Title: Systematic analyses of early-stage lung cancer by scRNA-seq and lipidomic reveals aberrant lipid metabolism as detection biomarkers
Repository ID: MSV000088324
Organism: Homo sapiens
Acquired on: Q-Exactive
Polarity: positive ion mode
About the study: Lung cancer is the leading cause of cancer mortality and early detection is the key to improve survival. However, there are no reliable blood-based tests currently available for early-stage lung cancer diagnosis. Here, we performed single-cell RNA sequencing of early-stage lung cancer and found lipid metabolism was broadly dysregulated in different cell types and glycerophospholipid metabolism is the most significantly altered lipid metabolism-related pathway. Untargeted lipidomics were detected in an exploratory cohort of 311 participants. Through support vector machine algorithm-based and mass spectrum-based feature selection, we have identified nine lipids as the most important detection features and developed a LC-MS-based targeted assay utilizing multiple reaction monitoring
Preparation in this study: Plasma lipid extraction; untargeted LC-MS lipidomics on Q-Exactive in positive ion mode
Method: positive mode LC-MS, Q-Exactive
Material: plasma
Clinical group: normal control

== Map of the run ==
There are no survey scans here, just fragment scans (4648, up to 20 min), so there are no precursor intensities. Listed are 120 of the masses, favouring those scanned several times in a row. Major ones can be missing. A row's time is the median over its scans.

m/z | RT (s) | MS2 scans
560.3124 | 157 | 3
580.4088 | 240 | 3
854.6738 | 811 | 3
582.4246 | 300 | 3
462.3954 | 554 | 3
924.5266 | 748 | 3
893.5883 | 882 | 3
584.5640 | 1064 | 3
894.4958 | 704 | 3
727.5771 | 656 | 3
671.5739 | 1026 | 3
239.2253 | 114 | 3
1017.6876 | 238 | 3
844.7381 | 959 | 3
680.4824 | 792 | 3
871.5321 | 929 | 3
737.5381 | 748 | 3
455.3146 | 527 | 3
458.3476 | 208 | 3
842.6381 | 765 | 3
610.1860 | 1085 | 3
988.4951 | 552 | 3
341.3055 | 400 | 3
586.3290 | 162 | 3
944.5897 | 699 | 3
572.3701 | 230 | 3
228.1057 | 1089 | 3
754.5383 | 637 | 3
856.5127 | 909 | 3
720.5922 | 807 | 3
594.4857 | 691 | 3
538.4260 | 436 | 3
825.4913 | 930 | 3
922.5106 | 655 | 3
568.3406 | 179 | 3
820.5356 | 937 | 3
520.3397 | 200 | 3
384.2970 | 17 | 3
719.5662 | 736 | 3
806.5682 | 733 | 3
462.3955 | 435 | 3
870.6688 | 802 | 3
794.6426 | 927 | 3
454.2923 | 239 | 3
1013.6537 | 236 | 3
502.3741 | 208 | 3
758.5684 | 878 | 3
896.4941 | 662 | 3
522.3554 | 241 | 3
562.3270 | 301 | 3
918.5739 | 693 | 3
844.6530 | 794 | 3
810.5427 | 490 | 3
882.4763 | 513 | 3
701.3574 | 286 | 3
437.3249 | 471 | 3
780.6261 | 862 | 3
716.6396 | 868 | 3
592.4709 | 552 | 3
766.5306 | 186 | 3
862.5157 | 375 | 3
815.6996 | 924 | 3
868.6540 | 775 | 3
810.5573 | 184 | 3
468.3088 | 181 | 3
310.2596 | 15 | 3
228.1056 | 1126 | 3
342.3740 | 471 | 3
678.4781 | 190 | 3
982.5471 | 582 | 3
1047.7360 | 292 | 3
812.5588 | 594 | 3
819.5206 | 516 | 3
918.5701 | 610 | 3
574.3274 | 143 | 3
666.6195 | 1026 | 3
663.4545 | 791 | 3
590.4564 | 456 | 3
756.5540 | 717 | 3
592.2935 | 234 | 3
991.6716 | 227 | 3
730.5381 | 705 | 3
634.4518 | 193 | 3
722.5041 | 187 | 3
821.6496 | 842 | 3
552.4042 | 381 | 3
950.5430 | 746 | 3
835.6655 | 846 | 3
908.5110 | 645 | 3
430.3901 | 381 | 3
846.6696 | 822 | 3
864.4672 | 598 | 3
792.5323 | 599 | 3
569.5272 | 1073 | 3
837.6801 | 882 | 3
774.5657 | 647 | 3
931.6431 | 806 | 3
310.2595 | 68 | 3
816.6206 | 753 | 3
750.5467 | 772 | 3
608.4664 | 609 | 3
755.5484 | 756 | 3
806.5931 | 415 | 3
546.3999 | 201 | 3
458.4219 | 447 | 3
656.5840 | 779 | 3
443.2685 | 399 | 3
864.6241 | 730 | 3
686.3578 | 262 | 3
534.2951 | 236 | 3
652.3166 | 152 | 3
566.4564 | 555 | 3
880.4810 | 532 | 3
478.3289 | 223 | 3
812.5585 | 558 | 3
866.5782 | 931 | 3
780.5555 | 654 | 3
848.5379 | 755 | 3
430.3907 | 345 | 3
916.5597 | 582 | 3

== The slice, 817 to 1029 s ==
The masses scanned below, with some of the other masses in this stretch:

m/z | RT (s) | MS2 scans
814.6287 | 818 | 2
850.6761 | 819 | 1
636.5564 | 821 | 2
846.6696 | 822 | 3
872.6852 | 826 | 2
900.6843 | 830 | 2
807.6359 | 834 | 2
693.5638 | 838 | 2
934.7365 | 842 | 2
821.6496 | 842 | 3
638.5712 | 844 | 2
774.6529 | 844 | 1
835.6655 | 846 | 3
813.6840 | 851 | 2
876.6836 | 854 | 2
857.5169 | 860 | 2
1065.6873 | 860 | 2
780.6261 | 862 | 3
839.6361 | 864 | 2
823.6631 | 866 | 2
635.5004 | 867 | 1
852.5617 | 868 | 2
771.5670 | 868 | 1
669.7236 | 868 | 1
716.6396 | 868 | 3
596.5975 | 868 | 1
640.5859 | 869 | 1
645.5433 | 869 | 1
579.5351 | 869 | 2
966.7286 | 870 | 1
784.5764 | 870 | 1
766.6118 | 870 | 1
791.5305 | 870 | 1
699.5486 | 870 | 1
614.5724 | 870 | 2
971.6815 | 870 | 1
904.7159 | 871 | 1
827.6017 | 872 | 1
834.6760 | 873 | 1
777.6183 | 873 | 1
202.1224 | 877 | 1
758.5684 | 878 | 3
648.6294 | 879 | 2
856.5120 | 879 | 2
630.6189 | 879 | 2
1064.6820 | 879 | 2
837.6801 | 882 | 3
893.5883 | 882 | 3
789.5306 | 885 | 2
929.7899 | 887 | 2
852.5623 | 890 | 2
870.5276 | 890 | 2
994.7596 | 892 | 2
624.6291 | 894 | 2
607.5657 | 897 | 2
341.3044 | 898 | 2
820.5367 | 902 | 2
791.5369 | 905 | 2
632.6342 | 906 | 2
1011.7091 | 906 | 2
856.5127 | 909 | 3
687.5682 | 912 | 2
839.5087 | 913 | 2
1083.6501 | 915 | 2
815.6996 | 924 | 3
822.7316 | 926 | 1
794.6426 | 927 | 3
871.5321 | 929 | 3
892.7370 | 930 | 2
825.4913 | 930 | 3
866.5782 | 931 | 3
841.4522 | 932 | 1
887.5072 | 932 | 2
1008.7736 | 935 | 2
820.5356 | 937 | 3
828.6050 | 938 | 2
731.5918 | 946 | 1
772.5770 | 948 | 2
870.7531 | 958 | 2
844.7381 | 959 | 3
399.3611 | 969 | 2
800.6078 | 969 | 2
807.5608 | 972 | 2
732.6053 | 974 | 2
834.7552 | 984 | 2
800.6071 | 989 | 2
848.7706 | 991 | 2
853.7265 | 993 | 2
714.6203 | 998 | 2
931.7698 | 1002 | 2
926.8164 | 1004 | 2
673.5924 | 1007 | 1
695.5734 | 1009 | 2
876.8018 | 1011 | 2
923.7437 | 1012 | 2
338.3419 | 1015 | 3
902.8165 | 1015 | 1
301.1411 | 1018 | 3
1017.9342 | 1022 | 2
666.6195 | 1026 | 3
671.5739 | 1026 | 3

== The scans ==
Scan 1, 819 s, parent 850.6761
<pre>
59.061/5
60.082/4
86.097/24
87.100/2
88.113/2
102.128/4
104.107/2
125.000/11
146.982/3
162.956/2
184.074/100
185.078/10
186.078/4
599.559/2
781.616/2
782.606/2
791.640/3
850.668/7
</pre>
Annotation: Probably PC O-42:5, C50H92NO7P, as [M+H]+.
Peak formulas, by exact mass: 86.097 C5H12N+; 102.128 C6H16N+; 125.000 C2H6O4P+; 184.074 C5H15NO4P+; 850.668 precursor

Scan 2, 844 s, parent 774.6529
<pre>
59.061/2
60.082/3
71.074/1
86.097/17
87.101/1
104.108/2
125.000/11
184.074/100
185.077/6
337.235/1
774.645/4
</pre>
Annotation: Tentatively the lipid SM 39:1;O2 (C44H89N2O6P, [M+H]+). What was isolated is the M+1 isotope of that ion.

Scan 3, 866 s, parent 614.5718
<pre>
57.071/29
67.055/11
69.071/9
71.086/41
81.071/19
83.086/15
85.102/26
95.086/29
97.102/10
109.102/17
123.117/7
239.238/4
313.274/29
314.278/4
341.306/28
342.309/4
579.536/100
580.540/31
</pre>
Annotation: DG 16:0_18:0, C37H72O5, [M+NH4]+; diacylglycerol by its class-specific fragments. The spectrum gives chain length, not branching or attachment site.
Peak formulas, by exact mass: 57.071 C4H9+; 67.055 C5H7+; 69.071 C5H9+; 71.086 C5H11+; 81.071 C6H9+; 83.086 C6H11+; 85.102 C6H13+; 95.086 C7H11+; 97.102 C7H13+; 109.102 C8H13+; 123.117 C9H15+; 239.238 C16H31O+; 313.274 C19H37O3+; 341.306 C21H41O3+; 579.536 C37H71O4+

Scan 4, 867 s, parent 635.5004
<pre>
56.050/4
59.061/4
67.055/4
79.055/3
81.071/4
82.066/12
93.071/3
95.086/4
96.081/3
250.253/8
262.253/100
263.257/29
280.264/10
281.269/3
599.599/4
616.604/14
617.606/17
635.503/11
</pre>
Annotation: Comes out with scan 3, and the two masses fit one molecule, C37H72O5, as [M+NH4]+ there and [M+K]+ here. So this ion is probably C37H72KO5+.

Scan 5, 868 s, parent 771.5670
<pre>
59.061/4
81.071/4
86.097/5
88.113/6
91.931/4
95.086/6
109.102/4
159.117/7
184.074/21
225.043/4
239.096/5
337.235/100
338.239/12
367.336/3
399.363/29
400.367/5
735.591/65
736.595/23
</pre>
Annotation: Losses from the precursor: HCl to 735.591. Small ions: 95.086 C7H11+, 88.113 C5H14N+.

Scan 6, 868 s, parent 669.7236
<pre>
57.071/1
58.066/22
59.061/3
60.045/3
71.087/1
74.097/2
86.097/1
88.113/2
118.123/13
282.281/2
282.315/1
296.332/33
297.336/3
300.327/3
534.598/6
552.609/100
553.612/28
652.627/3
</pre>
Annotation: Small ions: 118.123 C6H16NO+, 58.066 C3H8N+.

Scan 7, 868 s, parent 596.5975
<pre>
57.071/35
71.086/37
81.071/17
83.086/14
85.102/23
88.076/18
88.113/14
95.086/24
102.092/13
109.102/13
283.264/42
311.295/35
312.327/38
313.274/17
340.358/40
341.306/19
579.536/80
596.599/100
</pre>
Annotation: Ion formula C38H78NO3+; adduct and structure open. A better scan would help confirm this.
Peak formulas, by exact mass: 57.071 C4H9+; 71.086 C5H11+; 81.071 C6H9+; 83.086 C6H11+; 85.102 C6H13+; 95.086 C7H11+; 109.102 C8H13+; 283.264 C18H35O2+; 311.295 C20H39O2+; 312.327 C20H42NO+; 313.274 C19H37O3+; 340.358 C22H46NO+; 341.306 C21H41O3+; 596.599 precursor

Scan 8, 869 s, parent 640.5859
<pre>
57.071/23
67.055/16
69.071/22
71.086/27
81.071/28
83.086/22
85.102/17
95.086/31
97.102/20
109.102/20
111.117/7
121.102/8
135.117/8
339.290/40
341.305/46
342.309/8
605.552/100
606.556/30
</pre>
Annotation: Fragments are those of a diacylglycerol. Mass fits DG 18:0_18:1, C39H74O5, as [M+NH4]+. Chain lengths come from the fragments; sn-positions and double-bond positions are open.
Peak formulas, by exact mass: 57.071 C4H9+; 67.055 C5H7+; 69.071 C5H9+; 71.086 C5H11+; 81.071 C6H9+; 83.086 C6H11+; 85.102 C6H13+; 95.086 C7H11+; 97.102 C7H13+; 109.102 C8H13+; 111.117 C8H15+; 121.102 C9H13+; 135.117 C10H15+; 339.290 C21H39O3+; 341.305 C21H41O3+; 605.552 C39H73O4+

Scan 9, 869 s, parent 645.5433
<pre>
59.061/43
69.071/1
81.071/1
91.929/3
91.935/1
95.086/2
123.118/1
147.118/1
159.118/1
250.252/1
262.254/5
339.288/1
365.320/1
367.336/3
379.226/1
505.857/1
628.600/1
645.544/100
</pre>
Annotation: Elutes with scan 8, and together they fit one molecule, C39H74O5, as [M+NH4]+ there and [M+Na]+ here. The ion is then C39H74NaO5+.

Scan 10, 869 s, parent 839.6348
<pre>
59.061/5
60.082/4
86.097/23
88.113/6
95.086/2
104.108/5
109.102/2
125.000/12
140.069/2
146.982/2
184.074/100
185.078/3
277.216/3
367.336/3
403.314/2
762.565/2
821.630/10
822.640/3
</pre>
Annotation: Small ions: 104.108 C5H14NO+, 88.113 C5H14N+, 86.097 C5H12N+, 59.061 C2H7N2+.

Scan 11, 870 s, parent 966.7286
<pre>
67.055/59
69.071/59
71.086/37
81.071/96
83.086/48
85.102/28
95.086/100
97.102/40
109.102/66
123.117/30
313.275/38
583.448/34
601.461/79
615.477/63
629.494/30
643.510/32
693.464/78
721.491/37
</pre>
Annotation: Small ions: 123.117 C9H15+, 109.102 C8H13+, 97.102 C7H13+, 95.086 C7H11+, 85.102 C6H13+, 83.086 C6H11+, 81.071 C6H9+, 71.086 C5H11+, 69.071 C5H9+, 67.055 C5H7+.

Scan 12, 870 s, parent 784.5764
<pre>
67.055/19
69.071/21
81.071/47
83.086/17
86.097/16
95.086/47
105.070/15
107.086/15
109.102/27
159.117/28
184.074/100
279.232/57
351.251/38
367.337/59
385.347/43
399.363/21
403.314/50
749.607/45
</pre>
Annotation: Small ions: 109.102 C8H13+, 107.086 C8H11+, 105.070 C8H9+, 95.086 C7H11+, 86.097 C5H12N+, 83.086 C6H11+, 81.071 C6H9+, 69.071 C5H9+, 67.055 C5H7+.

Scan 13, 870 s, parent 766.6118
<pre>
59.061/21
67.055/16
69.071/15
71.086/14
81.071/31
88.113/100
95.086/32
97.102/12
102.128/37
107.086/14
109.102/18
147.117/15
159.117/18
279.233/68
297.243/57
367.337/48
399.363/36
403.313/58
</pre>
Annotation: Small ions: 109.102 C8H13+, 107.086 C8H11+, 102.128 C6H16N+, 97.102 C7H13+, 95.086 C7H11+, 88.113 C5H14N+, 81.071 C6H9+, 71.086 C5H11+, 69.071 C5H9+, 67.055 C5H7+, 59.061 C2H7N2+.

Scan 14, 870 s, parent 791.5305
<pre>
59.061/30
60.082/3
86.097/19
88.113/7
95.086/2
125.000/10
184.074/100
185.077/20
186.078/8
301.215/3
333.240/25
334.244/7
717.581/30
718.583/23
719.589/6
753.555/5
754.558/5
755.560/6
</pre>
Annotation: Small ions: 88.113 C5H14N+, 86.097 C5H12N+, 59.061 C2H7N2+.

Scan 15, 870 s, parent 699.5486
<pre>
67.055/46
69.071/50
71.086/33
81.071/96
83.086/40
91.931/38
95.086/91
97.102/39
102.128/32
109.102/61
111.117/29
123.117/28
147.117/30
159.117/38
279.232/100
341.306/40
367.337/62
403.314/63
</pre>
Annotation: Small ions: 111.117 C8H15+, 109.102 C8H13+, 102.128 C6H16N+, 97.102 C7H13+, 95.086 C7H11+, 83.086 C6H11+, 81.071 C6H9+, 71.086 C5H11+, 69.071 C5H9+, 67.055 C5H7+.

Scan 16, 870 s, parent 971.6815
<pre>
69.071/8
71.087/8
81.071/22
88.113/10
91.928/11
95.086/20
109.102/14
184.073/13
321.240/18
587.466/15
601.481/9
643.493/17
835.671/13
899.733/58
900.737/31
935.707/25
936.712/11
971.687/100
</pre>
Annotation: Losses from the precursor: HCl to 935.707. Small ions: 109.102 C8H13+, 95.086 C7H11+, 88.113 C5H14N+, 81.071 C6H9+, 71.087 C5H11+, 69.071 C5H9+.

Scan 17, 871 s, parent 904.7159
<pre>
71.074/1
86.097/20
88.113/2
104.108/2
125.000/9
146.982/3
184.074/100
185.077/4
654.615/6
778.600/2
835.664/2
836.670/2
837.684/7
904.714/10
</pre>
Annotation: Likely formula C54H98NO7P ([M+H]+, ion C54H99NO7P+).
Peak formulas, by exact mass: 86.097 C5H12N+; 125.000 C2H6O4P+; 184.074 C5H15NO4P+; 837.684 C50H94O7P+; 904.714 precursor

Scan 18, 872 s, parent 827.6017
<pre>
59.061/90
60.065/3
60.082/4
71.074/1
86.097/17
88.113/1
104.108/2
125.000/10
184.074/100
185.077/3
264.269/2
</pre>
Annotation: Small ions: 86.097 C5H12N+, 59.061 C2H7N2+.

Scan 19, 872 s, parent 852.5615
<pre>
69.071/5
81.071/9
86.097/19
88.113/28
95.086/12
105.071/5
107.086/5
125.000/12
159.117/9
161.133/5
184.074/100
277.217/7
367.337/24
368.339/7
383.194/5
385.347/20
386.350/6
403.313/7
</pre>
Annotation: Small ions: 159.117 C12H15+, 107.086 C8H11+, 105.071 C8H9+, 95.086 C7H11+, 88.113 C5H14N+, 86.097 C5H12N+, 81.071 C6H9+, 69.071 C5H9+.

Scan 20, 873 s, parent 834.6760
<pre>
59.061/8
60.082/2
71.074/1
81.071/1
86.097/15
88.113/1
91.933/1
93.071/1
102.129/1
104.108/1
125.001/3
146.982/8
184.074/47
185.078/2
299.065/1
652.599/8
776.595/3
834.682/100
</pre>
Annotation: Small ions: 86.097 C5H12N+, 59.061 C2H7N2+.

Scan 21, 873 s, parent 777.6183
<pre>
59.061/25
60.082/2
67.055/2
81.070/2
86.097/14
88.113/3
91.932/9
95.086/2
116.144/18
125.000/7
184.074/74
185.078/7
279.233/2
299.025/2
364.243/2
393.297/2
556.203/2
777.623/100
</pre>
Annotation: Small ions: 116.144 C7H18N+, 86.097 C5H12N+, 59.061 C2H7N2+.

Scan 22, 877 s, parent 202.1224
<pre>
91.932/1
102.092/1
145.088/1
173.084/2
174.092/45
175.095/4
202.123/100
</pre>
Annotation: [M+H]+ of C13H15NO; best candidate, uncertain: 6-ethoxy-2,4-dimethylquinoline, CCOc1ccc2nc(C)cc(C)c2c1.
Chance of each structure for C13H15NO [M+H]+: 6-ethoxy-2,4-dimethylquinoline, CCOc1ccc2nc(C)cc(C)c2c1 0.66; not listed 0.34
Peak formulas, by exact mass: 174.092 C11H12NO+; 202.123 precursor

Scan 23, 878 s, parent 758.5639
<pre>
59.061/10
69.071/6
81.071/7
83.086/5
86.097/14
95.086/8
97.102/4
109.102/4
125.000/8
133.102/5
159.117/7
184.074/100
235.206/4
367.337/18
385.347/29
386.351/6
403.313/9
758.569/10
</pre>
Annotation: Probably PC 34:2, C42H80NO8P, as [M+H]+.
Peak formulas, by exact mass: 69.071 C5H9+; 81.071 C6H9+; 83.086 C6H11+; 86.097 C5H12N+; 95.086 C7H11+; 97.102 C7H13+; 109.102 C8H13+; 125.000 C2H6O4P+; 133.102 C10H13+; 159.117 C12H15+; 184.074 C5H15NO4P+; 235.206 C16H27O+; 367.337 C27H43+; 385.347 C27H45O+; 758.569 precursor

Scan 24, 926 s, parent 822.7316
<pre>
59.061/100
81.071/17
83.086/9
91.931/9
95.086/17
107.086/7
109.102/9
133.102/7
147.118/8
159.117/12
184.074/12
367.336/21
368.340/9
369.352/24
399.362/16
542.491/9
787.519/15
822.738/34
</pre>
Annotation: Small ions: 147.118 C11H15+, 133.102 C10H13+, 109.102 C8H13+, 107.086 C8H11+, 95.086 C7H11+, 83.086 C6H11+, 81.071 C6H9+, 59.061 C2H7N2+.

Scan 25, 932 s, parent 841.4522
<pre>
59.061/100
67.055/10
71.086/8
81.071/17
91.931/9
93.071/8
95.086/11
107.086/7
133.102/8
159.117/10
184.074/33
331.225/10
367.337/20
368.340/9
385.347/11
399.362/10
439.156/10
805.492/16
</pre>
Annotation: Small ions: 133.102 C10H13+, 107.086 C8H11+, 95.086 C7H11+, 93.071 C7H9+, 81.071 C6H9+, 71.086 C5H11+, 67.055 C5H7+, 59.061 C2H7N2+.

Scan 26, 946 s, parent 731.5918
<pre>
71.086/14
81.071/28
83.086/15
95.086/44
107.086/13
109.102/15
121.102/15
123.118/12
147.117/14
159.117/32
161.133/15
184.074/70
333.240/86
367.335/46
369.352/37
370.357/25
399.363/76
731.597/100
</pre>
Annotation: Small ions: 123.118 C9H15+, 121.102 C9H13+, 109.102 C8H13+, 107.086 C8H11+, 95.086 C7H11+, 83.086 C6H11+, 81.071 C6H9+, 71.086 C5H11+.

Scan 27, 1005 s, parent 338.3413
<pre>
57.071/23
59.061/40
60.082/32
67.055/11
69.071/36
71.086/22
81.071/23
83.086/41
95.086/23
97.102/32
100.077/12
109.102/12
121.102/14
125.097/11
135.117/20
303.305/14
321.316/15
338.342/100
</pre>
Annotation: Likely formula C22H43NO ([M+H]+, ion C22H44NO+).
Peak formulas, by exact mass: 57.071 C4H9+; 60.082 C3H10N+; 67.055 C5H7+; 69.071 C5H9+; 71.086 C5H11+; 81.071 C6H9+; 83.086 C6H11+; 95.086 C7H11+; 97.102 C7H13+; 100.077 C5H10NO+; 109.102 C8H13+; 121.102 C9H13+; 125.097 C8H13O+; 135.117 C10H15+; 303.305 C22H39+; 321.316 C22H41O+; 338.342 precursor

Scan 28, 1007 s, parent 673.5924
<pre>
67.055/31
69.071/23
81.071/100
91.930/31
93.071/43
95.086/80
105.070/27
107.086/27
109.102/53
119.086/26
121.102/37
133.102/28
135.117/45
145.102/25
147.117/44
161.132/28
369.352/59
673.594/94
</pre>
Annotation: Probably CE 20:4, C47H76O2, as [M+H]+.
Peak formulas, by exact mass: 67.055 C5H7+; 69.071 C5H9+; 81.071 C6H9+; 93.071 C7H9+; 95.086 C7H11+; 105.070 C8H9+; 107.086 C8H11+; 109.102 C8H13+; 119.086 C9H11+; 121.102 C9H13+; 133.102 C10H13+; 135.117 C10H15+; 145.102 C11H13+; 147.117 C11H15+; 161.132 C12H17+; 369.352 C27H45+; 673.594 precursor

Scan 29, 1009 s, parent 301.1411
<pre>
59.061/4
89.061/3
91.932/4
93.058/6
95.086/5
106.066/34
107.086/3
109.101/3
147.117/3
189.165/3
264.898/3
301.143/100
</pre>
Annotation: Tentative composition C16H22NaO4+.

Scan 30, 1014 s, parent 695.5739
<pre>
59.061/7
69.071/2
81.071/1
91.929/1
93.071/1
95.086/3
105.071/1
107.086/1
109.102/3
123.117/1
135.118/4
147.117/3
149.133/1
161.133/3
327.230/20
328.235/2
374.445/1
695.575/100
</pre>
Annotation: Appears at about the same time as scan 28, and the two masses fit one molecule, C47H76O2, as [M+H]+ there and [M+Na]+ here. Tentatively the lipid CE 20:4 (C47H76O2, [M+Na]+). A better scan would help confirm this.
Peak formulas, by exact mass: 69.071 C5H9+; 81.071 C6H9+; 93.071 C7H9+; 95.086 C7H11+; 105.071 C8H9+; 107.086 C8H11+; 109.102 C8H13+; 123.117 C9H15+; 135.118 C10H15+; 147.117 C11H15+; 149.133 C11H17+; 161.133 C12H17+; 327.230 C20H32NaO2+; 695.575 precursor

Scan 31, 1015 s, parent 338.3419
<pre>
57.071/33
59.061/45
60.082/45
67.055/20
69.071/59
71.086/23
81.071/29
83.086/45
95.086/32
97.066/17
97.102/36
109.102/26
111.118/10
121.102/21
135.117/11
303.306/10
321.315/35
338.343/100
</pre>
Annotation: Likely formula C22H43NO ([M+H]+, ion C22H44NO+).
Peak formulas, by exact mass: 57.071 C4H9+; 60.082 C3H10N+; 67.055 C5H7+; 69.071 C5H9+; 71.086 C5H11+; 81.071 C6H9+; 83.086 C6H11+; 95.086 C7H11+; 97.066 C6H9O+; 97.102 C7H13+; 109.102 C8H13+; 111.118 C8H15+; 121.102 C9H13+; 135.117 C10H15+; 303.306 C22H39+; 321.315 C22H41O+; 338.343 precursor

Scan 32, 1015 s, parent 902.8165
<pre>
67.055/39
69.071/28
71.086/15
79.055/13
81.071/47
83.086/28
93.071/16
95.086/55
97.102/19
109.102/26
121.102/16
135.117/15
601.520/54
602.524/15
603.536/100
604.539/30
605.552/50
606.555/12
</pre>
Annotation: Lipid: TG 54:3 (C57H104O6, [M+NH4]+).
Peak formulas, by exact mass: 67.055 C5H7+; 69.071 C5H9+; 71.086 C5H11+; 79.055 C6H7+; 81.071 C6H9+; 83.086 C6H11+; 93.071 C7H9+; 95.086 C7H11+; 97.102 C7H13+; 109.102 C8H13+; 121.102 C9H13+; 135.117 C10H15+; 601.520 C39H69O4+; 603.536 C39H71O4+; 605.552 C39H73O4+

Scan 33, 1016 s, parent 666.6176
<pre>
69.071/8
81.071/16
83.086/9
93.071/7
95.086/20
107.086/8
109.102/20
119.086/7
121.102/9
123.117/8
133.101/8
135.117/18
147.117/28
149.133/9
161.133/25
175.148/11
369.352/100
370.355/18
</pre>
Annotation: Fragments are those of a cholesteryl ester. Mass fits CE 18:2, C45H76O2, as [M+NH4]+. Double-bond position and branching are not determined.
Peak formulas, by exact mass: 69.071 C5H9+; 81.071 C6H9+; 83.086 C6H11+; 93.071 C7H9+; 95.086 C7H11+; 107.086 C8H11+; 109.102 C8H13+; 119.086 C9H11+; 121.102 C9H13+; 123.117 C9H15+; 133.101 C10H13+; 135.117 C10H15+; 147.117 C11H15+; 149.133 C11H17+; 161.133 C12H17+; 175.148 C13H19+; 369.352 C27H45+

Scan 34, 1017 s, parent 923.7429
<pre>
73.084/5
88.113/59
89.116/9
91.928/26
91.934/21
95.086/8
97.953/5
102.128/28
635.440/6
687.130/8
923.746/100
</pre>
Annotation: Elutes with scan 32, and the two masses fit one molecule, C57H104O6, as [M+NH4]+ there and [M+K]+ here. So this ion is probably C57H104KO6+.

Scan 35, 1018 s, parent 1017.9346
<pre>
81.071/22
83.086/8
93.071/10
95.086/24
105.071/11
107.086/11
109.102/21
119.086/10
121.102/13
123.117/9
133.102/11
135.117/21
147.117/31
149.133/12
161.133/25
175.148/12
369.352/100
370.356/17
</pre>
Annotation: Small ions: 123.117 C9H15+, 121.102 C9H13+, 119.086 C9H11+, 109.102 C8H13+, 107.086 C8H11+, 105.071 C8H9+, 95.086 C7H11+, 93.071 C7H9+, 83.086 C6H11+, 81.071 C6H9+.

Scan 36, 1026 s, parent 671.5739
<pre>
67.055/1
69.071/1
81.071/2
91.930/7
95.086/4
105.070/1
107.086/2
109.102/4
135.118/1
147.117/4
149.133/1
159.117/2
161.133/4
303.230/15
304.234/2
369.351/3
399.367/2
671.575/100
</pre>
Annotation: Comes out with scan 33, and the two masses fit one molecule, C45H76O2, as [M+NH4]+ there and [M+Na]+ here. Probably CE 18:2, C45H76O2, as [M+Na]+.
Peak formulas, by exact mass: 67.055 C5H7+; 69.071 C5H9+; 81.071 C6H9+; 95.086 C7H11+; 105.070 C8H9+; 107.086 C8H11+; 109.102 C8H13+; 135.118 C10H15+; 147.117 C11H15+; 149.133 C11H17+; 159.117 C12H15+; 161.133 C12H17+; 303.230 C18H32NaO2+; 399.367 C28H47O+; 671.575 precursor

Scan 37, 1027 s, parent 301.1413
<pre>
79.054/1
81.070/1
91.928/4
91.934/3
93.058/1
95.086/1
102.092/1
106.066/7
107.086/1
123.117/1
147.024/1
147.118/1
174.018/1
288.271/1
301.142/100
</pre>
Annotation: Tentative composition C16H22NaO4+. A better scan would help confirm this.

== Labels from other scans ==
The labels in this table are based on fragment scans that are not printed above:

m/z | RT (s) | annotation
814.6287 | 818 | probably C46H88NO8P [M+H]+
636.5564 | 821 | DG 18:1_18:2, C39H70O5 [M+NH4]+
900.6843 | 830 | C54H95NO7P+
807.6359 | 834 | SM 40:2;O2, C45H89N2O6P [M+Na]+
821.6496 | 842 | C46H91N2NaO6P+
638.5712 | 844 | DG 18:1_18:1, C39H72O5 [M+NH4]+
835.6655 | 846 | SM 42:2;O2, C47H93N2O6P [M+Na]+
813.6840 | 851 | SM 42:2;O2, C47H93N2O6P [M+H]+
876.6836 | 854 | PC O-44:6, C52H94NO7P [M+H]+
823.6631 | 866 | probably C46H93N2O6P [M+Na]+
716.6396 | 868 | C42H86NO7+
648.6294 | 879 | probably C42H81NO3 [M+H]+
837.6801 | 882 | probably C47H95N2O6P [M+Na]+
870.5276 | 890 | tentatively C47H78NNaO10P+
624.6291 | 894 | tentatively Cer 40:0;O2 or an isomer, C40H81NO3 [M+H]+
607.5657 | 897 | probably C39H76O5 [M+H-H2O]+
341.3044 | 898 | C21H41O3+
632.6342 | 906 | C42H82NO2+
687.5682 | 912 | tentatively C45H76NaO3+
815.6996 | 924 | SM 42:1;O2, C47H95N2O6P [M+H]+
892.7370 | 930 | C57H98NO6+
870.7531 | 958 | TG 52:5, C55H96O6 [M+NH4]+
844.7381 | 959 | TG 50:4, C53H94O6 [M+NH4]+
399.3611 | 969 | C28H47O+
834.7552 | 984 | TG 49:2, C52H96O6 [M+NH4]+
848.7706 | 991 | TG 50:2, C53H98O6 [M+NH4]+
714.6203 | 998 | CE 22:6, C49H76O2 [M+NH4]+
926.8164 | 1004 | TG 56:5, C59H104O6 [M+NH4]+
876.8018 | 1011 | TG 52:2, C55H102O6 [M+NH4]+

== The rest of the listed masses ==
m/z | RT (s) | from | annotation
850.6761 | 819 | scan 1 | likely PC O-42:5, C50H92NO7P [M+H]+
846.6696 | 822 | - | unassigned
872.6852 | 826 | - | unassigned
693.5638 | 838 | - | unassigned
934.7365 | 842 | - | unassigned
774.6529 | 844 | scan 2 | perhaps an isotope peak of C44H90N2O6P+
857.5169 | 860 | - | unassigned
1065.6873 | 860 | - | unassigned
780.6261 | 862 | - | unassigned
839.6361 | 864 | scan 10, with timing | probably [M+K]+ of the molecule that gives 823.6631 (C46H93N2O6P)
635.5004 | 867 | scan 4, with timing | probably [M+K]+ of the molecule that gives 614.5724 (DG 16:0_18:0)
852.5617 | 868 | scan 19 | unassigned
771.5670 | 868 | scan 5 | unassigned
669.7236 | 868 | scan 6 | unassigned
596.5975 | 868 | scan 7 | probably C38H78NO3+
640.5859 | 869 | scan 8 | DG 18:0_18:1, C39H74O5 [M+NH4]+
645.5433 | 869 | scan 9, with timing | probably [M+Na]+ of the molecule that gives 640.5859 (DG 18:0_18:1)
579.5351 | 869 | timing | probably [M+H-H2O]+ of the molecule that gives 614.5724 (DG 16:0_18:0)
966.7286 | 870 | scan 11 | unassigned
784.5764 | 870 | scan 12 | unassigned
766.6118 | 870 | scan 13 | unassigned
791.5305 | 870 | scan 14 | unassigned
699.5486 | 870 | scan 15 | unassigned
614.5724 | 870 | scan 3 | DG 16:0_18:0, C37H72O5 [M+NH4]+
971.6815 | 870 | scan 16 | unassigned
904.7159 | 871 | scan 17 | probably C54H98NO7P [M+H]+
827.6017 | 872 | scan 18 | unassigned
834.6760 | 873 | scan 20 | unassigned
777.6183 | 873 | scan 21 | unassigned
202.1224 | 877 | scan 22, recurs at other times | tentatively 6-ethoxy-2,4-dimethylquinoline, C13H15NO [M+H]+ (perhaps background, or a peak's tail)
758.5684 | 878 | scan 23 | likely PC 34:2, C42H80NO8P [M+H]+
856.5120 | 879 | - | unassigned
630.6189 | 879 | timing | probably [M+H-H2O]+ of the molecule that gives 648.6294 (C42H81NO3)
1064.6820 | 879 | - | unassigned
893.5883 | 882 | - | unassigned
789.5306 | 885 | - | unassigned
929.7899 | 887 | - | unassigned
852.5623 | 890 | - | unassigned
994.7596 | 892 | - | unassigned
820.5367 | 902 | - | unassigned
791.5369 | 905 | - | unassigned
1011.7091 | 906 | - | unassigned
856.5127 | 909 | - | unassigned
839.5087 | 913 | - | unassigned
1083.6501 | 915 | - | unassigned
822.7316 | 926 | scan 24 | unassigned
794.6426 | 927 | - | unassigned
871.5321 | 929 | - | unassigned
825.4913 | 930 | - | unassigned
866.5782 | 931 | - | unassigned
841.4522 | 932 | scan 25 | unassigned
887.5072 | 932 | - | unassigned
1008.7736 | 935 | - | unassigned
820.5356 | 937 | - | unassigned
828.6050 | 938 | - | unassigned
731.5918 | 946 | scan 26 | unassigned
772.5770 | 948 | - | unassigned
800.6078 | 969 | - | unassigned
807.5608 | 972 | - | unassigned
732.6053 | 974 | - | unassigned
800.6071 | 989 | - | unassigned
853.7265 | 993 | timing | probably [M+Na]+ of the molecule that gives 848.7706 (TG 50:2)
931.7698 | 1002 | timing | probably [M+Na]+ of the molecule that gives 926.8164 (TG 56:5)
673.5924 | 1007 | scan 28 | likely CE 20:4, C47H76O2 [M+H]+
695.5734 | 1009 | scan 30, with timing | probably [M+Na]+ of the molecule that gives 673.5924 (likely CE 20:4)
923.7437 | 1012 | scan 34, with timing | probably [M+K]+ of the molecule that gives 902.8165 (TG 54:3)
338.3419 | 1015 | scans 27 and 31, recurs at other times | probably C22H43NO [M+H]+ (perhaps background, or a peak's tail)
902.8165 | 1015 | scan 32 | TG 54:3, C57H104O6 [M+NH4]+
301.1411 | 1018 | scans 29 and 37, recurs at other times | tentatively C16H22NaO4+ (perhaps background, or a peak's tail)
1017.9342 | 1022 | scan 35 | unassigned
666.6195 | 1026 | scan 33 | CE 18:2, C45H76O2 [M+NH4]+
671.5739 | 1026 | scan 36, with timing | probably [M+Na]+ of the molecule that gives 666.6195 (CE 18:2)

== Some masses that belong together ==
- At 866 s, 2 masses probably come from one molecule, C46H93N2O6P: 823.6631 [M+Na]+ and 839.6361 [M+K]+.
- At 869 s, 2 masses probably come from one molecule, DG 18:0_18:1 (C39H74O5): 640.5859 [M+NH4]+ and 645.5433 [M+Na]+.
- At 870 s, 3 masses probably come from one molecule, DG 16:0_18:0 (C37H72O5): 614.5724 [M+NH4]+, 635.5004 [M+K]+ and 579.5351 [M+H-H2O]+.
- At 879 s, 2 masses probably come from one molecule, C42H81NO3: 648.6294 [M+H]+ and 630.6189 [M+H-H2O]+.
- At 991 s, 2 masses probably come from one molecule, TG 50:2 (C53H98O6): 848.7706 [M+NH4]+ and 853.7265 [M+Na]+.
- At 1004 s, 2 masses probably come from one molecule, TG 56:5 (C59H104O6): 926.8164 [M+NH4]+ and 931.7698 [M+Na]+.
- At 1007 s, 2 masses probably come from one molecule, likely CE 20:4 (C47H76O2): 673.5924 [M+H]+ and 695.5734 [M+Na]+.
- At 1015 s, 2 masses probably come from one molecule, TG 54:3 (C57H104O6): 902.8165 [M+NH4]+ and 923.7437 [M+K]+.
- At 1026 s, 2 masses probably come from one molecule, CE 18:2 (C45H76O2): 666.6195 [M+NH4]+ and 671.5739 [M+Na]+.